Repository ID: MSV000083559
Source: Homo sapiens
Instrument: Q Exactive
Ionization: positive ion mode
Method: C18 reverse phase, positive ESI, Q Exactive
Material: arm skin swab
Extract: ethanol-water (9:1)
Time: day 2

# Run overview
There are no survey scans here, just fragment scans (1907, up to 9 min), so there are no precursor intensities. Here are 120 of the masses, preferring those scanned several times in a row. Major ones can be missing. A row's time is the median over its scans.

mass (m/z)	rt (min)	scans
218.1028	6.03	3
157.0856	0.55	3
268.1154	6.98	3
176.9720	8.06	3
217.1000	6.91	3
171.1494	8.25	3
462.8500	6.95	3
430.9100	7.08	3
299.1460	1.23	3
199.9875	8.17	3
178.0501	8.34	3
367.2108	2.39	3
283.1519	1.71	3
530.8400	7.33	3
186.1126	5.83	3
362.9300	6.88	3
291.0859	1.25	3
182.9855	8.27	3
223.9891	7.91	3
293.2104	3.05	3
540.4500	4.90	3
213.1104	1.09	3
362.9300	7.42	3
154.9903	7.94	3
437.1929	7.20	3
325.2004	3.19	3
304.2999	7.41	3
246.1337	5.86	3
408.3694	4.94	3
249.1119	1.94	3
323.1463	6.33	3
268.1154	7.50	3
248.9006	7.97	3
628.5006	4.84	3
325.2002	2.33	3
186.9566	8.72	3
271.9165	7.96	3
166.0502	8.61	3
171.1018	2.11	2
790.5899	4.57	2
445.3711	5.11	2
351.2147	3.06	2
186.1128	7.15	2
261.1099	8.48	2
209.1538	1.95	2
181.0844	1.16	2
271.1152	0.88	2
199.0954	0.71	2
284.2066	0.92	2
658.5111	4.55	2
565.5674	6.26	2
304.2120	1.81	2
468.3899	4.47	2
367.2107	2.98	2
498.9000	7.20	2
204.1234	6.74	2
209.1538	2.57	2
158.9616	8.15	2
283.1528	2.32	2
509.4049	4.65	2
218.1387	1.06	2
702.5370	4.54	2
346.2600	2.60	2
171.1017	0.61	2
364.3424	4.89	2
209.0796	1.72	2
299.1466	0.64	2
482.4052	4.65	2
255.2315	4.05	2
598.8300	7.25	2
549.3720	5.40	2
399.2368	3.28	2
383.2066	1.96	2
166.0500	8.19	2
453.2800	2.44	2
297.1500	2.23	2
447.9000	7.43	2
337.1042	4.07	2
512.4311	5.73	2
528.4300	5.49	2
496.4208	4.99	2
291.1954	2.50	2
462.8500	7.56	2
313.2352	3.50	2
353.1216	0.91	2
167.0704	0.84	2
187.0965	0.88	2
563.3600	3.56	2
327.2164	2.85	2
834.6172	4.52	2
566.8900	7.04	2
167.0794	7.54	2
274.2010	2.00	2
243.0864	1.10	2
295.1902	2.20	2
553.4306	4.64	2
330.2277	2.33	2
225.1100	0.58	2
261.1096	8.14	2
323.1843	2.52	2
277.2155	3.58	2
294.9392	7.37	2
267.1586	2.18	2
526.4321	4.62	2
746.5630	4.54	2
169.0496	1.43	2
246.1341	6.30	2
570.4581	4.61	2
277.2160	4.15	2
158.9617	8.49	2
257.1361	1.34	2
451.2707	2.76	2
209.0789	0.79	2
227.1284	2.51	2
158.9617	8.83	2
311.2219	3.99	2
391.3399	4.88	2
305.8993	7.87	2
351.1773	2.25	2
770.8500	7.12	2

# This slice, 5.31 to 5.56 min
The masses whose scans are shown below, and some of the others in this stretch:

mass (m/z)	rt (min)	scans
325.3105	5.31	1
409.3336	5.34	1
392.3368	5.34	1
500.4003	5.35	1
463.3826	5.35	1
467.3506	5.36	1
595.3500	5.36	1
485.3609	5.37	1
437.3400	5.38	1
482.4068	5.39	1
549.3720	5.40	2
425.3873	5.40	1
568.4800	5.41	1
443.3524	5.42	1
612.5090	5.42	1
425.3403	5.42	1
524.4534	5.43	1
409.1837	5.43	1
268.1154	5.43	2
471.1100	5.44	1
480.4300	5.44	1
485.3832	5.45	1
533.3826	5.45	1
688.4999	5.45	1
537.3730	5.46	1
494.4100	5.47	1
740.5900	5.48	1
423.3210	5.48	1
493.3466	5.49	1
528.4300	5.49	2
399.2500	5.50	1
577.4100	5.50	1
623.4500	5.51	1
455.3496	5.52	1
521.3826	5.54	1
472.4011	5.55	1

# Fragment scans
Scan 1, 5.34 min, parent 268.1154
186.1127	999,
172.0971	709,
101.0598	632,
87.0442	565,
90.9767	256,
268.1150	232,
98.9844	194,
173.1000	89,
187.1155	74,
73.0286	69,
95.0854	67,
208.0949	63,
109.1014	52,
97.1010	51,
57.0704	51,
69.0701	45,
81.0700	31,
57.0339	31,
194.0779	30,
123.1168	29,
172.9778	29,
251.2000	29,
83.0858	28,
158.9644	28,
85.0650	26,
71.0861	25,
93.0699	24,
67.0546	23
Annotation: Likely formula C11H19NO5 ([M+Na]+, ion C11H19NNaO5+). This ion alone may not settle the call.
Annotated peaks:
m/z 268.1150 C11H19NNaO5+ precursor
m/z 208.0949 C9H15NNaO3+ loss of C2H4O2
m/z 186.1127 C9H16NO3+ loss of C2H3NaO2
m/z 172.0971 C8H14NO3+ loss of C3H5NaO2
m/z 109.1014 C8H13+
m/z 101.0598 C5H9O2+
m/z 97.1010 C7H13+
m/z 95.0854 C7H11+
m/z 87.0442 C4H7O2+
m/z 73.0286 C3H5O2+
m/z 69.0701 C5H9+
m/z 57.0704 C4H9+

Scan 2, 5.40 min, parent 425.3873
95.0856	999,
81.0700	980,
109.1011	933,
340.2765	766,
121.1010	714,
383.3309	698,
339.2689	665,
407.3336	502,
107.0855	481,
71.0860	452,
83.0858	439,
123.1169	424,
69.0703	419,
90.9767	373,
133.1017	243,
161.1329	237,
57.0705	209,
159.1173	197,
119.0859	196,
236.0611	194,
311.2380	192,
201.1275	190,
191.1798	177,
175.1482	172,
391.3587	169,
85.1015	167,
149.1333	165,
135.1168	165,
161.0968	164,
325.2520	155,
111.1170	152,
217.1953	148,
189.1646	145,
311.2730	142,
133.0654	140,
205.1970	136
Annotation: Small ions: 161.1329 C12H17+, 159.1173 C12H15+, 149.1333 C11H17+, 135.1168 C10H15+, 133.1017 C10H13+, 123.1169 C9H15+, 119.0859 C9H11+, 111.1170 C8H15+, 109.1011 C8H13+, 107.0855 C8H11+, 95.0856 C7H11+, 85.1015 C6H13+, 83.0858 C6H11+, 81.0700 C6H9+, 71.0860 C5H11+, 69.0703 C5H9+, 57.0705 C4H9+. Ranked ion formulas (unconfirmed): C29H49N2+, score 0.12.

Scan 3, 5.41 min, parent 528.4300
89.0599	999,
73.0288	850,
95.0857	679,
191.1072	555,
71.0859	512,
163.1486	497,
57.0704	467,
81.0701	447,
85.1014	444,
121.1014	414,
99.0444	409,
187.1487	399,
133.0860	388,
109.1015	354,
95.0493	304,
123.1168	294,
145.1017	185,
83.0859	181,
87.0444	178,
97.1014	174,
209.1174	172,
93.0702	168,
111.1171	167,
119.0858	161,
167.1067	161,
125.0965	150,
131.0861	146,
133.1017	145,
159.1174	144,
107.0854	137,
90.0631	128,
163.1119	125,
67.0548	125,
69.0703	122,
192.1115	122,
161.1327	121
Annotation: Likely formula C30H54O6 ([M+NH4]+, ion C30H58NO6+). This scan alone may not settle the call.
Annotated peaks:
m/z 209.1174 C12H17O3+
m/z 191.1072 C12H15O2+
m/z 187.1487 C14H19+
m/z 167.1067 C10H15O2+
m/z 163.1486 C12H19+
m/z 163.1119 C11H15O+
m/z 161.1327 C12H17+
m/z 159.1174 C12H15+
m/z 145.1017 C11H13+
m/z 133.1017 C10H13+
m/z 131.0861 C10H11+
m/z 123.1168 C9H15+
m/z 119.0858 C9H11+
m/z 111.1171 C8H15+
m/z 109.1015 C8H13+
m/z 107.0854 C8H11+
m/z 99.0444 C5H7O2+
m/z 97.1014 C7H13+
m/z 95.0857 C7H11+
m/z 95.0493 C6H7O+
m/z 93.0702 C7H9+
m/z 87.0444 C4H7O2+
m/z 85.1014 C6H13+
m/z 83.0859 C6H11+
m/z 81.0701 C6H9+
m/z 73.0288 C3H5O2+
m/z 71.0859 C5H11+
m/z 69.0703 C5H9+
m/z 67.0548 C5H7+
m/z 57.0704 C4H9+

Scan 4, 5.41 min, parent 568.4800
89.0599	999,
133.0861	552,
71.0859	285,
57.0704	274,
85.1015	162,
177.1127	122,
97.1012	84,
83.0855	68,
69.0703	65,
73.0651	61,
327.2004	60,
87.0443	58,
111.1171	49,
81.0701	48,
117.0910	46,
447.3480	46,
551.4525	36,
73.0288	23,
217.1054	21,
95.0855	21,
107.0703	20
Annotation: Tentatively CCCCCCCCCCCCCCCCOCCOCCOCCOCCOCCOCCOCCO or a related isomer (C30H62O8, [M+NH4]+).
Annotated peaks:
m/z 327.2004 C14H31O8+
m/z 117.0910 C6H13O2+
m/z 111.1171 C8H15+
m/z 97.1012 C7H13+
m/z 87.0443 C4H7O2+
m/z 85.1015 C6H13+
m/z 83.0855 C6H11+
m/z 81.0701 C6H9+
m/z 73.0651 C4H9O+
m/z 71.0859 C5H11+
m/z 69.0703 C5H9+
m/z 57.0704 C4H9+

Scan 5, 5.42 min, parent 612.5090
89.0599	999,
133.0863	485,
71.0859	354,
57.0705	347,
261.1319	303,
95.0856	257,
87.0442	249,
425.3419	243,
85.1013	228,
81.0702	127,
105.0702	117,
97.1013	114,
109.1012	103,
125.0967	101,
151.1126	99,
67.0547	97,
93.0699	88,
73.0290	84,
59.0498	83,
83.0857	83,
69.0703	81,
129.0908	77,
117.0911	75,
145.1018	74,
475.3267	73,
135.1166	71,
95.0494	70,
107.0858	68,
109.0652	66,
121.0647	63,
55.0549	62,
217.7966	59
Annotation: Likely formula C32H66O9 ([M+NH4]+, ion C32H70NO9+).
Annotated peaks:
m/z 261.1319 C12H21O6+
m/z 151.1126 C10H15O+
m/z 145.1018 C11H13+
m/z 135.1166 C10H15+
m/z 129.0908 C7H13O2+
m/z 121.0647 C8H9O+
m/z 117.0911 C6H13O2+
m/z 109.1012 C8H13+
m/z 109.0652 C7H9O+
m/z 107.0858 C8H11+
m/z 105.0702 C8H9+
m/z 97.1013 C7H13+
m/z 95.0856 C7H11+
m/z 95.0494 C6H7O+
m/z 93.0699 C7H9+
m/z 87.0442 C4H7O2+
m/z 85.1013 C6H13+
m/z 83.0857 C6H11+
m/z 81.0702 C6H9+
m/z 73.0290 C3H5O2+
m/z 71.0859 C5H11+
m/z 69.0703 C5H9+
m/z 67.0547 C5H7+
m/z 59.0498 C3H7O+
m/z 57.0705 C4H9+
m/z 55.0549 C4H7+
Ranked candidates for C32H66O9 [M+NH4]+:
CCCCCCCCCCCCCCCCOCCOCCOCCOCCOCCOCCOCCOCCO 0.47
other 0.53

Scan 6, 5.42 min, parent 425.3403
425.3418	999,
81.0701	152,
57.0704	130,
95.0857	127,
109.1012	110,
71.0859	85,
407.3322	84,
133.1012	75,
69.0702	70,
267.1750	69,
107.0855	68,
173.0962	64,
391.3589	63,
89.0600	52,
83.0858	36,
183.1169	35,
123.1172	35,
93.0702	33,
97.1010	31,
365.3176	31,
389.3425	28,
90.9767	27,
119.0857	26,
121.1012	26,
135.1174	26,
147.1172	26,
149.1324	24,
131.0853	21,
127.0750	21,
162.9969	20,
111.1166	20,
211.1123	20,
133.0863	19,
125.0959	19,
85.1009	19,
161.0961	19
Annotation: Best ion formula, uncertain: C29H45O2+.
Annotated peaks:
m/z 425.3418 C29H45O2+ precursor
m/z 407.3322 C29H43O+ loss of H2O
m/z 267.1750 C19H23O+
m/z 211.1123 C15H15O+
m/z 183.1169 C14H15+
m/z 173.0962 C12H13O+
m/z 161.0961 C11H13O+
m/z 149.1324 C11H17+
m/z 147.1172 C11H15+
m/z 135.1174 C10H15+
m/z 133.1012 C10H13+
m/z 131.0853 C10H11+
m/z 127.0750 C7H11O2+
m/z 123.1172 C9H15+
m/z 119.0857 C9H11+
m/z 111.1166 C8H15+
m/z 109.1012 C8H13+
m/z 107.0855 C8H11+
m/z 97.1010 C7H13+
m/z 95.0857 C7H11+
m/z 93.0702 C7H9+
m/z 85.1009 C6H13+
m/z 83.0858 C6H11+
m/z 81.0701 C6H9+
m/z 71.0859 C5H11+
m/z 69.0702 C5H9+
m/z 57.0704 C4H9+

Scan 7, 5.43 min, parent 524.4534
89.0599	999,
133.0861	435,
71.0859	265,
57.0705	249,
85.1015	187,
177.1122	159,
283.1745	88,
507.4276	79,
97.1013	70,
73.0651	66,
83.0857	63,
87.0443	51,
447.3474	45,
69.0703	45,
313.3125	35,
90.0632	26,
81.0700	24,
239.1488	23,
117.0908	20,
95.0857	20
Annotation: Tentatively CCCCCCCCCCCCCCCCOCCOCCOCCOCCOCCOCCO or a related isomer (C28H58O7, [M+NH4]+).
Annotated peaks:
m/z 507.4276 C28H59O7+ loss of NH3
m/z 283.1745 C12H27O7+
m/z 97.1013 C7H13+
m/z 87.0443 C4H7O2+
m/z 85.1015 C6H13+
m/z 83.0857 C6H11+
m/z 73.0651 C4H9O+
m/z 71.0859 C5H11+
m/z 69.0703 C5H9+
m/z 57.0705 C4H9+

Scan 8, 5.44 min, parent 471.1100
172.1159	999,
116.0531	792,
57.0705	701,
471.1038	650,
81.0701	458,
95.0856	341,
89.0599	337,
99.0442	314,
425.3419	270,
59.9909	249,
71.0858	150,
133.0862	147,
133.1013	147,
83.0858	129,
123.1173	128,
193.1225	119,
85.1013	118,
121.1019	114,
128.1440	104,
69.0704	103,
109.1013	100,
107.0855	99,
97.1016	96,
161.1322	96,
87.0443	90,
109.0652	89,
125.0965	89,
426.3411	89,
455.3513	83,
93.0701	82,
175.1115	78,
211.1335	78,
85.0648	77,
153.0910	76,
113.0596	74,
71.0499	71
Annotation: Small ions: 161.1322 C12H17+, 133.1013 C10H13+, 128.1440 C8H18N+, 123.1173 C9H15+, 109.1013 C8H13+, 107.0855 C8H11+, 97.1016 C7H13+, 95.0856 C7H11+, 93.0701 C7H9+, 89.0599 C4H9O2+, 87.0443 C4H7O2+, 85.1013 C6H13+, 83.0858 C6H11+, 81.0701 C6H9+, 71.0858 C5H11+, 71.0499 C4H7O+, 69.0704 C5H9+, 57.0705 C4H9+. Possible markers: 89.0599 (polyethylene glycol unit). Ranked ion formulas (unconfirmed): C16H27N2O10S2+, score 0.13.

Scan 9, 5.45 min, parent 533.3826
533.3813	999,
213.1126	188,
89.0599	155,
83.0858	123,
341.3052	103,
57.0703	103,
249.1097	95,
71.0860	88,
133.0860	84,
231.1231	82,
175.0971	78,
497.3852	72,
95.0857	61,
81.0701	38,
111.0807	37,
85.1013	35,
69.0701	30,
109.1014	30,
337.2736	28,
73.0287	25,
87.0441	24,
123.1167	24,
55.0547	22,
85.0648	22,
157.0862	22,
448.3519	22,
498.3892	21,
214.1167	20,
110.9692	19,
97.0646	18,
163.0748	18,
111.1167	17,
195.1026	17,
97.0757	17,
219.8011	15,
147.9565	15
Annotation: Comes out with scan 3, and together they fit one molecule, C30H54O6, as [M+NH4]+ there and [M+Na]+ here. So this ion is probably C30H54NaO6+.
Annotated peaks:
m/z 533.3813 C30H54NaO6+ precursor
m/z 341.3052 C21H41O3+
m/z 249.1097 C12H18NaO4+
m/z 231.1231 C11H19O5+
m/z 213.1126 C11H17O4+
m/z 195.1026 C11H15O3+
m/z 175.0971 C8H15O4+
m/z 163.0748 C10H11O2+
m/z 157.0862 C8H13O3+
m/z 123.1167 C9H15+
m/z 111.1167 C8H15+
m/z 111.0807 C7H11O+
m/z 110.9692 C2NaO4+
m/z 109.1014 C8H13+
m/z 97.0646 C6H9O+
m/z 95.0857 C7H11+
m/z 87.0441 C4H7O2+
m/z 85.1013 C6H13+
m/z 85.0648 C5H9O+
m/z 83.0858 C6H11+
m/z 81.0701 C6H9+
m/z 73.0287 C3H5O2+
m/z 71.0860 C5H11+
m/z 69.0701 C5H9+
m/z 57.0703 C4H9+
m/z 55.0547 C4H7+

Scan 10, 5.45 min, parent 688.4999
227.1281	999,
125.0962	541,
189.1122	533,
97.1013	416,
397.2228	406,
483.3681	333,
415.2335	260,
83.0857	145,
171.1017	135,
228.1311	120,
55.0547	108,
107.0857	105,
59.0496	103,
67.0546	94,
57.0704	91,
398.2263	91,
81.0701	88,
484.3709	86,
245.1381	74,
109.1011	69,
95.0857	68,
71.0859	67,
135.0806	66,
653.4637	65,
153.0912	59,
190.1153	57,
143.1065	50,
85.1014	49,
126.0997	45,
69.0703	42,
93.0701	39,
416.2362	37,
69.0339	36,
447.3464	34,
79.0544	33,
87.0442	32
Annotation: Best ion formula, uncertain: C37H70NO10+.
Annotated peaks:
m/z 653.4637 C37H65O9+ loss of H2O + NH3
m/z 483.3681 C28H51O6+
m/z 415.2335 C21H35O8+
m/z 245.1381 C12H21O5+
m/z 227.1281 C12H19O4+
m/z 189.1122 C9H17O4+
m/z 171.1017 C9H15O3+
m/z 153.0912 C9H13O2+
m/z 143.1065 C8H15O2+
m/z 135.0806 C9H11O+
m/z 109.1011 C8H13+
m/z 107.0857 C8H11+
m/z 97.1013 C7H13+
m/z 95.0857 C7H11+
m/z 85.1014 C6H13+
m/z 83.0857 C6H11+
m/z 81.0701 C6H9+
m/z 71.0859 C5H11+
m/z 69.0703 C5H9+
m/z 67.0546 C5H7+
m/z 59.0496 C3H7O+
m/z 57.0704 C4H9+
m/z 55.0547 C4H7+

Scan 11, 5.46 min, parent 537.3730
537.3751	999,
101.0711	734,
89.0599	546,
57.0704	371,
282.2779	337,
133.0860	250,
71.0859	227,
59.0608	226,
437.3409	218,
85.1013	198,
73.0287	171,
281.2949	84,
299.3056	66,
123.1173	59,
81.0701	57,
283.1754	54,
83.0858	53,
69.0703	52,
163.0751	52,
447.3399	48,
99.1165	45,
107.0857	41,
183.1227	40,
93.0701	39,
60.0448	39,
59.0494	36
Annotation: Best ion formula, uncertain: C29H54NaO7+. This scan alone may not settle the call.
Annotated peaks:
m/z 537.3751 C29H54NaO7+ precursor
m/z 283.1754 C12H27O7+
m/z 163.0751 C10H11O2+
m/z 123.1173 C9H15+
m/z 107.0857 C8H11+
m/z 99.1165 C7H15+
m/z 93.0701 C7H9+
m/z 85.1013 C6H13+
m/z 83.0858 C6H11+
m/z 81.0701 C6H9+
m/z 73.0287 C3H5O2+
m/z 71.0859 C5H11+
m/z 69.0703 C5H9+
m/z 59.0494 C3H7O+
m/z 57.0704 C4H9+

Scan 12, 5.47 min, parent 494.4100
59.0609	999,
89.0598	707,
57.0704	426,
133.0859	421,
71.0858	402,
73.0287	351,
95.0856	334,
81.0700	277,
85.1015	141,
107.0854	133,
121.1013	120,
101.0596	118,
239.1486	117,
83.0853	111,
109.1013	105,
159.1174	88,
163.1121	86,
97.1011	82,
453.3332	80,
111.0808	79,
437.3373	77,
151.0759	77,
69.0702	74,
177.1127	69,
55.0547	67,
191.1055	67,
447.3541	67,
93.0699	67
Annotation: Small ions: 159.1174 C12H15+, 109.1013 C8H13+, 107.0854 C8H11+, 97.1011 C7H13+, 95.0856 C7H11+, 93.0699 C7H9+, 89.0598 C4H9O2+, 85.1015 C6H13+, 83.0853 C6H11+, 81.0700 C6H9+, 73.0287 C3H5O2+, 71.0858 C5H11+, 69.0702 C5H9+, 59.0609 C2H7N2+, 57.0704 C4H9+, 55.0547 C4H7+. Possible markers: 89.0598 (polyethylene glycol unit).

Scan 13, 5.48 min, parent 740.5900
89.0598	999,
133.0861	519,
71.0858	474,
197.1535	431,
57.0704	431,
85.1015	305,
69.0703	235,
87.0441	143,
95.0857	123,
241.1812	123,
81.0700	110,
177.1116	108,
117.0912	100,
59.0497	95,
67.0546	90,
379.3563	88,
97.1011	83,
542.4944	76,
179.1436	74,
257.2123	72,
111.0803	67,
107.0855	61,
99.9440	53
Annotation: Small ions: 107.0855 C8H11+, 97.1011 C7H13+, 95.0857 C7H11+, 89.0598 C4H9O2+, 87.0441 C4H7O2+, 85.1015 C6H13+, 81.0700 C6H9+, 71.0858 C5H11+, 69.0703 C5H9+, 67.0546 C5H7+, 59.0497 C3H7O+, 57.0704 C4H9+. Possible markers: 89.0598 (polyethylene glycol unit).

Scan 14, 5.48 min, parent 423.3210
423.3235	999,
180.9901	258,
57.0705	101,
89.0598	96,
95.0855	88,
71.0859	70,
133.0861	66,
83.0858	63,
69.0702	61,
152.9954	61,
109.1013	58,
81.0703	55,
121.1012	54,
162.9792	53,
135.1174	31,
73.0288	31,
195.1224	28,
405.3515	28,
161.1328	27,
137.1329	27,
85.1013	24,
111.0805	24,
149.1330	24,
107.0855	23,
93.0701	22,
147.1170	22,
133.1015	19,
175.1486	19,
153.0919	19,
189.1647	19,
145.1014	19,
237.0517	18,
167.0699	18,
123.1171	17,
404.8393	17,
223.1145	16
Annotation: Small ions: 161.1328 C12H17+, 149.1330 C11H17+, 147.1170 C11H15+, 145.1014 C11H13+, 137.1329 C10H17+, 135.1174 C10H15+, 133.1015 C10H13+, 123.1171 C9H15+, 109.1013 C8H13+, 107.0855 C8H11+, 95.0855 C7H11+, 93.0701 C7H9+, 89.0598 C4H9O2+, 85.1013 C6H13+, 83.0858 C6H11+, 81.0703 C6H9+, 73.0288 C3H5O2+, 71.0859 C5H11+, 69.0702 C5H9+, 57.0705 C4H9+. Possible markers: 89.0598 (polyethylene glycol unit).

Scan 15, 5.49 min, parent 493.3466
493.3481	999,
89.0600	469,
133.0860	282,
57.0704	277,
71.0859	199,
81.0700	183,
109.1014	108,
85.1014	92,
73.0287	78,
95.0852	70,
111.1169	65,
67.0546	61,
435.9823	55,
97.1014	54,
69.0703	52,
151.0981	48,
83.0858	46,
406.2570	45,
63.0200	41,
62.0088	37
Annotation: Small ions: 111.1169 C8H15+, 109.1014 C8H13+, 97.1014 C7H13+, 95.0852 C7H11+, 89.0600 C4H9O2+, 85.1014 C6H13+, 83.0858 C6H11+, 81.0700 C6H9+, 73.0287 C3H5O2+, 71.0859 C5H11+, 69.0703 C5H9+, 67.0546 C5H7+, 57.0704 C4H9+. Possible markers: 89.0600 (polyethylene glycol unit). Ranked ion formulas (unconfirmed): C24H49N2O8+, score 0.11.

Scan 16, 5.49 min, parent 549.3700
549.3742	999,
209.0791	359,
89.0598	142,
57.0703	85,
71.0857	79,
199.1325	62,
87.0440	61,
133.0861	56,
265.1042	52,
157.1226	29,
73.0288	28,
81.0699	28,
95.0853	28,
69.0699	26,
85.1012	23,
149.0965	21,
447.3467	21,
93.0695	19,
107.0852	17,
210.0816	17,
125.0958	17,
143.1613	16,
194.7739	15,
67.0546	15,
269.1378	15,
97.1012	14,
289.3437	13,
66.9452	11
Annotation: Small ions: 95.0853 C7H11+, 93.0695 C7H9+, 89.0598 C4H9O2+, 87.0440 C4H7O2+, 85.1012 C6H13+, 81.0699 C6H9+, 73.0288 C3H5O2+, 71.0857 C5H11+, 69.0699 C5H9+, 57.0703 C4H9+. Possible markers: 89.0598 (polyethylene glycol unit).

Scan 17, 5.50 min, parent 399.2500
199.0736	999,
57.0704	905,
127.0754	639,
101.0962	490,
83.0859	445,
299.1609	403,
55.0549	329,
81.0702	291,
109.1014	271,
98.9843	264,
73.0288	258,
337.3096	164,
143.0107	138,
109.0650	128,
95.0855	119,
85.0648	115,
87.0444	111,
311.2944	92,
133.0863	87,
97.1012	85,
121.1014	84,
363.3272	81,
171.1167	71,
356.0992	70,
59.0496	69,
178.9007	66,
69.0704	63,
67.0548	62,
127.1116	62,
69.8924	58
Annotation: Likely Tri(butoxyethyl)phosphate, CCCCOCCOP(=O)(OCCOCCCC)OCCOCCCC (C18H39O7P, [M+H]+).
Annotated peaks:
m/z 299.1609 C12H28O6P+ from *OP(=O)(OCCOCCCC)OCCOCCCC
m/z 199.0736 C6H16O5P+
m/z 171.1167 C13H15+
m/z 143.0107 C2H8O5P+
m/z 133.0863 C6H13O3+
m/z 127.1116 C8H15O+
m/z 127.0754 C7H11O2+
m/z 109.1014 C8H13+
m/z 109.0650 C7H9O+
m/z 101.0962 C6H13O+ from *CCOCCCC
m/z 98.9843 H4O4P+
m/z 97.1012 C7H13+
m/z 95.0855 C7H11+
m/z 87.0444 C4H7O2+
m/z 85.0648 C5H9O+
m/z 83.0859 C6H11+
m/z 81.0702 C6H9+
m/z 73.0288 C3H5O2+
m/z 69.0704 C5H9+
m/z 67.0548 C5H7+
m/z 59.0496 C3H7O+
m/z 57.0704 C4H9+ from *CCCC
m/z 55.0549 C4H7+
Ranked candidates for C18H39O7P [M+H]+:
Tri(butoxyethyl)phosphate, CCCCOCCOP(=O)(OCCOCCCC)OCCOCCCC 0.82
other 0.18

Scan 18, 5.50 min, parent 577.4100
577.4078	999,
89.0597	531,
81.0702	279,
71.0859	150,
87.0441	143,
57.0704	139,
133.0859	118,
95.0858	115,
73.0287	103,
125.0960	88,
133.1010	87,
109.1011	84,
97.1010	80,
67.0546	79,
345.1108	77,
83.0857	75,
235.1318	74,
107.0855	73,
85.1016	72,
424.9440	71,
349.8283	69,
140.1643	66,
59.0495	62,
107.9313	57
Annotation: Best ion formula, uncertain: C34H57O7+.
Annotated peaks:
m/z 577.4078 C34H57O7+ precursor
m/z 235.1318 C14H19O3+
m/z 133.1010 C10H13+
m/z 109.1011 C8H13+
m/z 107.0855 C8H11+
m/z 97.1010 C7H13+
m/z 95.0858 C7H11+
m/z 87.0441 C4H7O2+
m/z 85.1016 C6H13+
m/z 83.0857 C6H11+
m/z 81.0702 C6H9+
m/z 73.0287 C3H5O2+
m/z 71.0859 C5H11+
m/z 67.0546 C5H7+
m/z 59.0495 C3H7O+
m/z 57.0704 C4H9+

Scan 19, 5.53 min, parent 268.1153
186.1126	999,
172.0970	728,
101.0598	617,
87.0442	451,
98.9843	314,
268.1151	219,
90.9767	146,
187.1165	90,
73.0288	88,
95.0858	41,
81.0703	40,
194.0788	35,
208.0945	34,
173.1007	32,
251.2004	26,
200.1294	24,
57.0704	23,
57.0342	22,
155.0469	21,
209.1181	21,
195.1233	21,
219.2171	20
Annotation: Likely formula C11H19NO5 ([M+Na]+, ion C11H19NNaO5+). Likely class: Carboxylic acids and derivatives. This ion alone may not settle the call.
Annotated peaks:
m/z 268.1151 C11H19NNaO5+ precursor
m/z 186.1126 C9H16NO3+ loss of C2H3NaO2
m/z 172.0970 C8H14NO3+ loss of C3H5NaO2
m/z 101.0598 C5H9O2+
m/z 95.0858 C7H11+
m/z 87.0442 C4H7O2+
m/z 73.0288 C3H5O2+

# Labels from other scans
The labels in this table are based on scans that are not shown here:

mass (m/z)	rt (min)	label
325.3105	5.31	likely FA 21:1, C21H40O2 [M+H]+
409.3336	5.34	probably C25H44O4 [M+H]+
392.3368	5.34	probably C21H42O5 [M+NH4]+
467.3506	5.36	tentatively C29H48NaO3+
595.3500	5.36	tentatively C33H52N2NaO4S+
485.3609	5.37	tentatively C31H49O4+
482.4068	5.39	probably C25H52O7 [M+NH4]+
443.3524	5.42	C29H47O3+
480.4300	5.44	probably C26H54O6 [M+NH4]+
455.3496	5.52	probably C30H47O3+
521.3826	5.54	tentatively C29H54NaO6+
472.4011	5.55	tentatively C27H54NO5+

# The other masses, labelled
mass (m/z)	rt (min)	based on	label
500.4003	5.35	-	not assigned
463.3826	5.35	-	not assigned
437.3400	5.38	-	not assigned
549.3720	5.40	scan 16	not assigned
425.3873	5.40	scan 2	not assigned
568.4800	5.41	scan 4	tentatively CCCCCCCCCCCCCCCCOCCOCCOCCOCCOCCOCCOCCO or an isomer, C30H62O8 [M+NH4]+, usually a lab contaminant
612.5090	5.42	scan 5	probably C32H66O9 [M+NH4]+
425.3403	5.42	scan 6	tentatively C29H45O2+
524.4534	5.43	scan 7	tentatively CCCCCCCCCCCCCCCCOCCOCCOCCOCCOCCOCCO or an isomer, C28H58O7 [M+NH4]+, usually a lab contaminant
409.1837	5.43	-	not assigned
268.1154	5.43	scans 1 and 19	probably C11H19NO5 [M+Na]+
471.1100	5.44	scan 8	not assigned
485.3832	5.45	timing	probably [M+Na]+ of the molecule that gives 480.4300 (C26H54O6)
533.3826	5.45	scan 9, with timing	probably [M+Na]+ of the molecule that gives 528.4300 (C30H54O6)
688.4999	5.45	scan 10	tentatively C37H70NO10+
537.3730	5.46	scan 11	tentatively C29H54NaO7+
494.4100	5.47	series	probably a PEG-type polymer or detergent, one of a series with steps of C2H4O
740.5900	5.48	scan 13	not assigned
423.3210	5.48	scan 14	not assigned
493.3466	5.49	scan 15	not assigned
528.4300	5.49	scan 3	probably C30H54O6 [M+NH4]+
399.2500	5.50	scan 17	likely Tri(butoxyethyl)phosphate, C18H39O7P [M+H]+, usually a lab contaminant
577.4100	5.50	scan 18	tentatively C34H57O7+
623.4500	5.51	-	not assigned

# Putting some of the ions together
- At 5.44 min, 2 masses probably come from one molecule, C26H54O6: 480.4300 [M+NH4]+ and 485.3832 [M+Na]+.
- At 5.49 min, 2 masses probably come from one molecule, C30H54O6: 528.4300 [M+NH4]+ and 533.3826 [M+Na]+.